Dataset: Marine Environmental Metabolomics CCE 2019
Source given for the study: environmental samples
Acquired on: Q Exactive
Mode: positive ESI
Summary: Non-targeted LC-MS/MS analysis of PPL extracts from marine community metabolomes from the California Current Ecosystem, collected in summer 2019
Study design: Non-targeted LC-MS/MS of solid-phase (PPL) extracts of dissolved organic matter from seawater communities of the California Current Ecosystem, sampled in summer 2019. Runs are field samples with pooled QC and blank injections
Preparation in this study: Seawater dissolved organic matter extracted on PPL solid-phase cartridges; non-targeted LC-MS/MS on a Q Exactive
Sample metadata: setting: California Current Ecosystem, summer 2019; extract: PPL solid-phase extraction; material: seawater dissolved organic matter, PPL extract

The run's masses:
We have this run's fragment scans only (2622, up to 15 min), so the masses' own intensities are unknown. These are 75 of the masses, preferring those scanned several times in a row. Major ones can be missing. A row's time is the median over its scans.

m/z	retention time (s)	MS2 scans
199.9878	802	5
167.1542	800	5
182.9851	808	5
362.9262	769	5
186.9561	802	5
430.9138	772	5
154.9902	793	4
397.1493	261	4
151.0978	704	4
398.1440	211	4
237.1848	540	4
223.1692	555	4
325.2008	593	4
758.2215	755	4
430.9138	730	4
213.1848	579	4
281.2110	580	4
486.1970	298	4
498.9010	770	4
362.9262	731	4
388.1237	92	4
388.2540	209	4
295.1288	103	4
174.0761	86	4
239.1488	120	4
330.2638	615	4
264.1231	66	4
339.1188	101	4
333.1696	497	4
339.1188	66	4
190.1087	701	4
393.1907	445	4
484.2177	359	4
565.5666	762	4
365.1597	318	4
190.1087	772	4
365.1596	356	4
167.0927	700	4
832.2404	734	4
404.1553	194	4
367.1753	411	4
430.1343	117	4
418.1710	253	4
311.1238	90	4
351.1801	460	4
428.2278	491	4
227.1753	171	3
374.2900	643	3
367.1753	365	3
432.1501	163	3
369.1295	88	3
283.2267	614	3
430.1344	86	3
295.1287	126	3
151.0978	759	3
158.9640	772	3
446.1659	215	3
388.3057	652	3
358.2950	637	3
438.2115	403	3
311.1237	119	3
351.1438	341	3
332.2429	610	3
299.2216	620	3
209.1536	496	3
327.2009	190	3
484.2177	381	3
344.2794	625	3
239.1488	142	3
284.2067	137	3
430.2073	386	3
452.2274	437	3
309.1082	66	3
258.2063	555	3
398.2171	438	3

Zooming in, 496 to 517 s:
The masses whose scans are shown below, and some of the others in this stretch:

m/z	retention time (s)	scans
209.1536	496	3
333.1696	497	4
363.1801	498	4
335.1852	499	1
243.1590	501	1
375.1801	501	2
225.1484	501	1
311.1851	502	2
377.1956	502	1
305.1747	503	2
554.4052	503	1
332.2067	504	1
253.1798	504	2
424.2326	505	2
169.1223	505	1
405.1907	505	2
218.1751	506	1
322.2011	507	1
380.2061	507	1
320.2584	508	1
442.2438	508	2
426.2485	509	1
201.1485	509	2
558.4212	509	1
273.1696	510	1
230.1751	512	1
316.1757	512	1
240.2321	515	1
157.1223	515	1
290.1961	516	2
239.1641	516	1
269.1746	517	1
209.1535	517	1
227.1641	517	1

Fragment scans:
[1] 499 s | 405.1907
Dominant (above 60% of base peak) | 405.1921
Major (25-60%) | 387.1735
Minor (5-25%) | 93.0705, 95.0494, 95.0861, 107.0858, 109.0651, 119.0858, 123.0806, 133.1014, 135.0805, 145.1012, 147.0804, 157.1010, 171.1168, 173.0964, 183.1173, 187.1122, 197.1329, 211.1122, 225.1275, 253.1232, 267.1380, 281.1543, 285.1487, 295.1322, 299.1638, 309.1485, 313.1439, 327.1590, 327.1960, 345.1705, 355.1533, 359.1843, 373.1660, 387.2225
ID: Ion C22H29O7+, likely [M+H]+ of C22H28O7; structure open. Estimated probability 0.83.
Peak assignments: 405.1921: C22H29O7+ precursor; 373.1660: C21H25O6+ (CH4O lost); 345.1705: C20H25O5+ (C2H4O2 lost); 327.1960: C21H27O3+ (CH2O4 lost); 313.1439: C19H21O4+ (C3H8O3 lost); 285.1487: C18H21O3+; 281.1543: C19H21O2+; 267.1380: C18H19O2+; 253.1232: C17H17O2+; 225.1275: C16H17O+; 211.1122: C15H15O+; 197.1329: C15H17+; 187.1122: C13H15O+; 183.1173: C14H15+; 173.0964: C12H13O+; 171.1168: C13H15+; 157.1010: C12H13+; 147.0804: C10H11O+; 145.1012: C11H13+; 135.0805: C9H11O+; 133.1014: C10H13+; 123.0806: C8H11O+; 119.0858: C9H11+; 109.0651: C7H9O+; 107.0858: C8H11+; 95.0861: C7H11+; 95.0494: C6H7O+; 93.0705: C7H9+

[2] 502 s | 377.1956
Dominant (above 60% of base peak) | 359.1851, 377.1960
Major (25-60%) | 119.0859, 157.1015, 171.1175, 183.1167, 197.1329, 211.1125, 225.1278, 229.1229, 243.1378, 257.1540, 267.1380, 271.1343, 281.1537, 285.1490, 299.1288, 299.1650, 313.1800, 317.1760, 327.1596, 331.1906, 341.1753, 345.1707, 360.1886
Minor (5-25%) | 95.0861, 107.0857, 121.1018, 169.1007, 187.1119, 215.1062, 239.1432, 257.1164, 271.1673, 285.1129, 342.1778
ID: Ion C21H29O6+, likely [M+H]+ of C21H28O6; structure open. Estimated probability 0.92.
Peak assignments: 377.1960: C21H29O6+ precursor; 345.1707: C20H25O5+ (CH4O lost); 341.1753: C21H25O4+ (2 H2O lost); 331.1906: C20H27O4+ (CH2O2 lost); 327.1596: C20H23O4+; 317.1760: C19H25O4+ (C2H4O2 lost); 299.1650: C19H23O3+ (C2H6O3 lost); 299.1288: C18H19O4+; 285.1490: C18H21O3+ (C3H8O3 lost); 281.1537: C19H21O2+; 271.1343: C17H19O3+; 267.1380: C18H19O2+; 257.1540: C17H21O2+; 239.1432: C17H19O+; 229.1229: C15H17O2+; 225.1278: C16H17O+; 211.1125: C15H15O+; 197.1329: C15H17+; 187.1119: C13H15O+; 183.1167: C14H15+; 171.1175: C13H15+; 157.1015: C12H13+; 121.1018: C9H13+; 119.0859: C9H11+; 107.0857: C8H11+; 95.0861: C7H11+

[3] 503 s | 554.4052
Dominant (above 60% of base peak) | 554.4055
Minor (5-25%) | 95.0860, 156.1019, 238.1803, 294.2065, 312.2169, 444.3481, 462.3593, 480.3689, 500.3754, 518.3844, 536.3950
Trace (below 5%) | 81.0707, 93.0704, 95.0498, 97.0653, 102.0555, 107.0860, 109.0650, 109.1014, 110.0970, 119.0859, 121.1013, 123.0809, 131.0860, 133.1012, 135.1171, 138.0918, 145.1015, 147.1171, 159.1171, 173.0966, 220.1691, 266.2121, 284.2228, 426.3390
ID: Ion C31H56NO7+, likely [M+H]+ of C31H55NO7; structure open. Estimated probability 0.88.
Peak assignments: 554.4055: C31H56NO7+ precursor; 536.3950: C31H54NO6+ (H2O lost); 518.3844: C31H52NO5+ (2 H2O lost); 500.3754: C31H50NO4+ (3 H2O lost); 480.3689: C28H50NO5+ (C3H6O2 lost); 462.3593: C28H48NO4+ (C3H8O3 lost); 444.3481: C28H46NO3+; 426.3390: C28H44NO2+; 294.2065: C17H28NO3+; 284.2228: C16H30NO3+; 266.2121: C16H28NO2+; 238.1803: C14H24NO2+; 173.0966: C12H13O+; 159.1171: C12H15+; 156.1019: C8H14NO2+; 147.1171: C11H15+; 145.1015: C11H13+; 138.0918: C8H12NO+; 135.1171: C10H15+; 133.1012: C10H13+; 131.0860: C10H11+; 123.0809: C8H11O+; 121.1013: C9H13+; 119.0859: C9H11+; 110.0970: C7H12N+; 109.1014: C8H13+; 109.0650: C7H9O+; 107.0860: C8H11+; 102.0555: C4H8NO2+; 97.0653: C6H9O+; 95.0860: C7H11+; 95.0498: C6H7O+; 93.0704: C7H9+; 81.0707: C6H9+

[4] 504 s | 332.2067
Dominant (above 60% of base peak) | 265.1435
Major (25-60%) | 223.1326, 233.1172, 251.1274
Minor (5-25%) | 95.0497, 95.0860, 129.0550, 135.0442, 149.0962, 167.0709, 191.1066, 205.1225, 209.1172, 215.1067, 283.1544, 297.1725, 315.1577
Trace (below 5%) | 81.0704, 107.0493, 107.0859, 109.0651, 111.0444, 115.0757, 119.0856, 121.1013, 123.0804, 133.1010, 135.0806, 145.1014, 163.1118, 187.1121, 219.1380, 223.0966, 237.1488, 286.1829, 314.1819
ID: Ion C16H30NO6+, likely [M+NH4]+ of C16H26O6; structure open. Estimated probability 0.98.
Peak assignments: 283.1544: C15H23O5+; 265.1435: C15H21O4+; 233.1172: C14H17O3+; 215.1067: C14H15O2+; 205.1225: C13H17O2+; 167.0709: C9H11O3+; 149.0962: C10H13O+; 145.1014: C11H13+; 135.0442: C8H7O2+; 129.0550: C6H9O3+; 111.0444: C6H7O2+; 107.0859: C8H11+; 107.0493: C7H7O+; 95.0860: C7H11+; 95.0497: C6H7O+; 81.0704: C6H9+

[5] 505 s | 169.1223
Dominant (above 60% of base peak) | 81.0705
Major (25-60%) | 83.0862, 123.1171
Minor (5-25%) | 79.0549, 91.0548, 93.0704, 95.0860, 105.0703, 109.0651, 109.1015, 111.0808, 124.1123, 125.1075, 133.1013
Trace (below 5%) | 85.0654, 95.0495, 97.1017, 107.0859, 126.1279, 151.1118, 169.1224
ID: Composition C10H17O2+; not identified further. May be an in-source fragment. Estimated probability 1.00.
Peak assignments: 169.1224: C10H17O2+ precursor; 151.1118: C10H15O+ (H2O lost); 133.1013: C10H13+ (2 H2O lost); 123.1171: C9H15+ (CH2O2 lost); 111.0808: C7H11O+ (C3H6O lost); 109.1015: C8H13+ (C2H4O2 lost); 109.0651: C7H9O+ (C3H8O lost); 107.0859: C8H11+ (C2H6O2 lost); 105.0703: C8H9+; 95.0860: C7H11+ (C3H6O2 lost); 93.0704: C7H9+ (C3H8O2 lost); 91.0548: C7H7+; 83.0862: C6H11+ (C4H6O2 lost); 81.0705: C6H9+ (C4H8O2 lost); 79.0549: C6H7+ (C4H10O2 lost)

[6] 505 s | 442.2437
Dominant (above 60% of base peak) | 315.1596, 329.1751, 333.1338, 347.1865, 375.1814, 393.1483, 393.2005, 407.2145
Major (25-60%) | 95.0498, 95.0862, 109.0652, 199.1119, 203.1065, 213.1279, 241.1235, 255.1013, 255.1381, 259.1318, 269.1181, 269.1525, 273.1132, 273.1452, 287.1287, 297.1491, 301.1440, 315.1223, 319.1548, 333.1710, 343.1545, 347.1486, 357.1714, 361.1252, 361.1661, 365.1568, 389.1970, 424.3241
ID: Ion C22H36NO8+, likely [M+NH4]+ of C22H32O8; structure open. Estimated probability 0.93.
Peak assignments: 389.1970: C22H29O6+ (2 H2O + NH3 lost); 375.1814: C21H27O6+; 361.1661: C20H25O6+; 357.1714: C21H25O5+; 347.1865: C20H27O5+; 343.1545: C20H23O5+; 333.1710: C19H25O5+; 329.1751: C20H25O4+; 315.1596: C19H23O4+; 297.1491: C19H21O3+; 241.1235: C16H17O2+; 213.1279: C15H17O+; 203.1065: C13H15O2+; 199.1119: C14H15O+; 109.0652: C7H9O+; 95.0862: C7H11+; 95.0498: C6H7O+

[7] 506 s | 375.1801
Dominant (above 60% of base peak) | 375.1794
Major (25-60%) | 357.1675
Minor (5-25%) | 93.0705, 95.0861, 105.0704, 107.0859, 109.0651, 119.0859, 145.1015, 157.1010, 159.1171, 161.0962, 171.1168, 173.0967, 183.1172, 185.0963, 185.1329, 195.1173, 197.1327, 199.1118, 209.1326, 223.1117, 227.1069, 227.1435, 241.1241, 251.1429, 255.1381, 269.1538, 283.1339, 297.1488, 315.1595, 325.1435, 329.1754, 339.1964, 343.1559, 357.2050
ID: Composition C21H27O6+; not identified further. Estimated probability 1.00.
Peak assignments: 375.1794: C21H27O6+ precursor; 343.1559: C20H23O5+ (CH4O lost); 329.1754: C20H25O4+ (CH2O2 lost); 315.1595: C19H23O4+ (C2H4O2 lost); 297.1488: C19H21O3+ (C2H6O3 lost); 283.1339: C18H19O3+ (C3H8O3 lost); 269.1538: C18H21O2+; 255.1381: C17H19O2+; 241.1241: C16H17O2+; 227.1435: C16H19O+; 227.1069: C15H15O2+; 223.1117: C16H15O+; 209.1326: C16H17+; 199.1118: C14H15O+; 197.1327: C15H17+; 195.1173: C15H15+; 185.1329: C14H17+; 185.0963: C13H13O+; 183.1172: C14H15+; 173.0967: C12H13O+; 171.1168: C13H15+; 161.0962: C11H13O+; 159.1171: C12H15+; 157.1010: C12H13+; 145.1015: C11H13+; 119.0859: C9H11+; 109.0651: C7H9O+; 107.0859: C8H11+; 105.0704: C8H9+; 95.0861: C7H11+; 93.0705: C7H9+

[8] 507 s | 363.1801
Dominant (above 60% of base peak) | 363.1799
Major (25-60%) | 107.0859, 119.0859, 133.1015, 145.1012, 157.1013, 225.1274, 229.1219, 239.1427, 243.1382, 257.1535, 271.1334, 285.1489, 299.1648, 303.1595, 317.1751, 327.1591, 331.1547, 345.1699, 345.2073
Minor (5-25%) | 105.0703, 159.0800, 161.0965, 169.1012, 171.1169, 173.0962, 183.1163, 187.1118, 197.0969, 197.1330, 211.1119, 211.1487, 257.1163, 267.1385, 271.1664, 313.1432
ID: Ion C20H27O6+, likely [M+H]+ of C20H26O6; structure open. Estimated probability 0.88.
Peak assignments: 363.1799: C20H27O6+ precursor; 331.1547: C19H23O5+ (CH4O lost); 317.1751: C19H25O4+ (CH2O2 lost); 303.1595: C18H23O4+ (C2H4O2 lost); 299.1648: C19H23O3+ (CH2O2 + H2O lost); 285.1489: C18H21O3+ (C2H6O3 lost); 271.1334: C17H19O3+ (C3H8O3 lost); 267.1385: C18H19O2+; 243.1382: C16H19O2+; 225.1274: C16H17O+; 211.1487: C16H19+; 211.1119: C15H15O+; 197.1330: C15H17+; 197.0969: C14H13O+; 187.1118: C13H15O+; 173.0962: C12H13O+; 171.1169: C13H15+; 169.1012: C13H13+; 161.0965: C11H13O+; 157.1013: C12H13+; 145.1012: C11H13+; 133.1015: C10H13+; 119.0859: C9H11+; 107.0859: C8H11+; 105.0703: C8H9+

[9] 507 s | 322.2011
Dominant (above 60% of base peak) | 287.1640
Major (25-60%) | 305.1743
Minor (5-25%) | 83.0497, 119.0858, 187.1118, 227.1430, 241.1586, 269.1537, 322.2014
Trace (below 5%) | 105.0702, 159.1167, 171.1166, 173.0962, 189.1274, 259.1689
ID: Ion C18H28NO4+, likely [M+NH4]+ of C18H24O4; structure open.

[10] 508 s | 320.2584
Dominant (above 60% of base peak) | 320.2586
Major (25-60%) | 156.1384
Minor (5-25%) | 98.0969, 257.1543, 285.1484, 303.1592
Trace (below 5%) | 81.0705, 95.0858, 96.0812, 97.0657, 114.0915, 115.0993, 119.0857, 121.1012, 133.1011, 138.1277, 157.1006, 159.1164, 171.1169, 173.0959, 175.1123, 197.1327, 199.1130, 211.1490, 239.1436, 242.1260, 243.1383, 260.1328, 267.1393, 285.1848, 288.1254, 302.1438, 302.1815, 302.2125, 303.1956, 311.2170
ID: Ion C20H34NO2+, likely [M+H]+ of C20H33NO2; structure open. Estimated probability 0.86.
Peak assignments: 320.2586: C20H34NO2+ precursor; 175.1123: C12H15O+; 173.0959: C12H13O+; 171.1169: C13H15+; 156.1384: C9H18NO+; 138.1277: C9H16N+; 133.1011: C10H13+; 121.1012: C9H13+; 119.0857: C9H11+; 114.0915: C6H12NO+; 98.0969: C6H12N+; 97.0657: C6H9O+; 96.0812: C6H10N+; 95.0858: C7H11+; 81.0705: C6H9+

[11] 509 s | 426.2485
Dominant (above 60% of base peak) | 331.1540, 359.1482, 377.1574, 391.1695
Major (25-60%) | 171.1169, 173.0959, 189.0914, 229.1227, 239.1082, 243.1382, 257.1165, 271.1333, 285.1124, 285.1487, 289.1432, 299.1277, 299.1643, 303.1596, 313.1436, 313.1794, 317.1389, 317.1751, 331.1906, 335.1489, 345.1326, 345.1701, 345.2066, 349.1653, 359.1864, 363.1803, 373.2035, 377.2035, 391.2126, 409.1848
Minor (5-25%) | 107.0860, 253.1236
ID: Ion C22H36NO7+, likely [M+NH4]+ of C22H32O7; structure open. Some main peaks are unassigned, so the spectrum may be mixed.

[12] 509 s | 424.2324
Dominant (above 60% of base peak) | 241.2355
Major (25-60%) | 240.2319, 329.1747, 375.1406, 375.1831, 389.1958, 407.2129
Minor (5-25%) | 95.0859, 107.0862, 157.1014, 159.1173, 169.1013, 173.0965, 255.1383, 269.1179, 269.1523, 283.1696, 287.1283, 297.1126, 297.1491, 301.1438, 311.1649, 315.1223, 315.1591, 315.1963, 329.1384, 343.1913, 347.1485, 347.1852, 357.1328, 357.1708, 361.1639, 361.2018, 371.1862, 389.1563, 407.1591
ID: Ion C22H34NO7+, likely [M+NH4]+ of C22H30O7; structure open.

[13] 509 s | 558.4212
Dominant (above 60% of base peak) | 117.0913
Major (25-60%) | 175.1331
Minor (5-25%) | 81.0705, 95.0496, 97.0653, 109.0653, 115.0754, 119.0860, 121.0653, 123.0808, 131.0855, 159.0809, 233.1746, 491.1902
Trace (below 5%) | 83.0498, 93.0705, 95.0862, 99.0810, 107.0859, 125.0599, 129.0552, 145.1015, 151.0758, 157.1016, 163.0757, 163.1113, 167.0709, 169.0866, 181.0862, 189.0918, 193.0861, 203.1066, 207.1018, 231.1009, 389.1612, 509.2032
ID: [M+NH4]+ of C27H56O10; best candidate, uncertain: PPG (9), CC(O)COC(C)COC(C)COC(C)COC(C)COC(C)COC(C)COC(C)COC(C)CO. This scan alone may not settle the call. Estimated probability 0.60.
Chance of each structure for C27H56O10 [M+NH4]+: PPG (9), CC(O)COC(C)COC(C)COC(C)COC(C)COC(C)COC(C)COC(C)COC(C)CO, p=60%; none of these, p=40%
Peak assignments: 207.1018: C12H15O3+; 193.0861: C11H13O3+; 189.0918: C12H13O2+; 181.0862: C10H13O3+; 175.1331: C9H19O3+; 169.0866: C9H13O3+; 163.0757: C10H11O2+; 159.0809: C11H11O+; 151.0758: C9H11O2+; 145.1015: C11H13+; 131.0855: C10H11+; 125.0599: C7H9O2+; 123.0808: C8H11O+; 121.0653: C8H9O+; 119.0860: C9H11+; 117.0913: C6H13O2+; 115.0754: C6H11O2+; 109.0653: C7H9O+; 99.0810: C6H11O+; 97.0653: C6H9O+; 95.0496: C6H7O+; 93.0705: C7H9+; 83.0498: C5H7O+; 81.0705: C6H9+

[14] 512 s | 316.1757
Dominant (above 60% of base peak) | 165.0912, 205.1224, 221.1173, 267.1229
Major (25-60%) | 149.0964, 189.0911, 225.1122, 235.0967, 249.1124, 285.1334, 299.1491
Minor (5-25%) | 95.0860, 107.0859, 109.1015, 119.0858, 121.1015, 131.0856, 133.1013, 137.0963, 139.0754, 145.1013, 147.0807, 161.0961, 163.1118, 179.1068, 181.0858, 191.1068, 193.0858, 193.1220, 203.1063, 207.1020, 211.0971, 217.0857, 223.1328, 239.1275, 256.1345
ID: Ion C15H26NO6+, likely [M+NH4]+ of C15H22O6; structure open. Estimated probability 0.99.
Peak assignments: 299.1491: C15H23O6+ (NH3 lost); 285.1334: C14H21O6+ (CH5N lost); 267.1229: C14H19O5+; 249.1124: C14H17O4+; 235.0967: C13H15O4+; 225.1122: C12H17O4+ (C3H9NO2 lost); 223.1328: C13H19O3+ (C2H7NO3 lost); 221.1173: C13H17O3+; 211.0971: C11H15O4+; 207.1020: C12H15O3+; 205.1224: C13H17O2+; 191.1068: C12H15O2+; 189.0911: C12H13O2+; 181.0858: C10H13O3+; 179.1068: C11H15O2+; 165.0912: C10H13O2+; 163.1118: C11H15O+; 161.0961: C11H13O+; 149.0964: C10H13O+; 147.0807: C10H11O+; 145.1013: C11H13+; 139.0754: C8H11O2+; 137.0963: C9H13O+; 133.1013: C10H13+; 131.0856: C10H11+; 121.1015: C9H13+; 119.0858: C9H11+; 109.1015: C8H13+; 107.0859: C8H11+; 95.0860: C7H11+

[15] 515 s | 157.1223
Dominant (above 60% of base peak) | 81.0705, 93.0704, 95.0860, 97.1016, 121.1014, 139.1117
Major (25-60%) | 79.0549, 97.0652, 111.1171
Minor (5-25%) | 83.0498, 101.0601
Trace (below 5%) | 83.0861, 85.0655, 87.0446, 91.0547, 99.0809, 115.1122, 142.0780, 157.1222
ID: Ion C9H17O2+, likely [M+H]+ of C9H16O2; structure open. Estimated probability 0.99.
Chance of each structure for C9H16O2 [M+H]+: Delta-nonalactone, CCCCC1CCCC(=O)O1, p=16%; -Nonanolactone, CCCCCC1CCC(=O)O1, p=10%; 3-Methyl-4-octanolide, CCCCC1OC(=O)CC1C, p=3%; none of these, p=71%
Peak assignments: 157.1222: C9H17O2+ precursor; 139.1117: C9H15O+ (H2O lost); 121.1014: C9H13+ (2 H2O lost); 111.1171: C8H15+ (CH2O2 lost); 101.0601: C5H9O2+ (C4H8 lost); 97.1016: C7H13+ (C2H4O2 lost); 97.0652: C6H9O+ (C3H8O lost); 95.0860: C7H11+ (C2H6O2 lost); 93.0704: C7H9+; 85.0655: C5H9O+ (C4H8O lost); 83.0498: C5H7O+ (C4H10O lost); 81.0705: C6H9+ (C3H8O2 lost); 79.0549: C6H7+

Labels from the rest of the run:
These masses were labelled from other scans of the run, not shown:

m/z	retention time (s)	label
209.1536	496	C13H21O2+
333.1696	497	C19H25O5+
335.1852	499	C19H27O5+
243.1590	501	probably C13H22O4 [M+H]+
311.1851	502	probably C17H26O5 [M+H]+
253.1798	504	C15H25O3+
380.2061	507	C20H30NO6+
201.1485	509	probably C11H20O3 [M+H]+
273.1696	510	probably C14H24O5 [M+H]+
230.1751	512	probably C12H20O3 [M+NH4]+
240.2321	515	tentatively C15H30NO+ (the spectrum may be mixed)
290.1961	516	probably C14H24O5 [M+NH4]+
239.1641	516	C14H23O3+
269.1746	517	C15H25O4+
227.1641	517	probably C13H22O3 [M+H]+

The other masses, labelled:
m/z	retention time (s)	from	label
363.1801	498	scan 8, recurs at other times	probably C20H26O6 [M+H]+ (perhaps background, or a peak's tail)
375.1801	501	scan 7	C21H27O6+
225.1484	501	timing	probably [M+H-H2O]+ of the molecule that gives 243.1590 (C13H22O4)
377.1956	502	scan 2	probably C21H28O6 [M+H]+
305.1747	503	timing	probably [M+H]+ of the molecule that gives 322.2011 (C18H24O4)
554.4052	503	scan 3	probably C31H55NO7 [M+H]+
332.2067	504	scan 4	probably C16H26O6 [M+NH4]+
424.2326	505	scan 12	probably C22H30O7 [M+NH4]+
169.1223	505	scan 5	C10H17O2+
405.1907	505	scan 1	probably C22H28O7 [M+H]+
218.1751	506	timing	probably [M+NH4]+ of the molecule that gives 201.1485 (C11H20O3)
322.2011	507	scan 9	probably C18H24O4 [M+NH4]+
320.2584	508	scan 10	probably C20H33NO2 [M+H]+
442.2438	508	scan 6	probably C22H32O8 [M+NH4]+
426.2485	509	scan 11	probably C22H32O7 [M+NH4]+ (the spectrum may be mixed)
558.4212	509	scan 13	tentatively PPG (9), C27H56O10 [M+NH4]+, usually a lab contaminant
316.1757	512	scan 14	probably C15H22O6 [M+NH4]+
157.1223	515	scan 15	probably C9H16O2 [M+H]+
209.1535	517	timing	probably [M+H-H2O]+ of the molecule that gives 227.1641 (C13H22O3)

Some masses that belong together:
- At 501 s, 2 masses probably come from one molecule, C13H22O4: 243.1590 [M+H]+ and 225.1484 [M+H-H2O]+.
- At 507 s, 2 masses probably come from one molecule, C18H24O4: 322.2011 [M+NH4]+ and 305.1747 [M+H]+.
- At 509 s, 2 masses probably come from one molecule, C11H20O3: 201.1485 [M+H]+ and 218.1751 [M+NH4]+.
- At 517 s, 2 masses probably come from one molecule, C13H22O3: 227.1641 [M+H]+ and 209.1535 [M+H-H2O]+.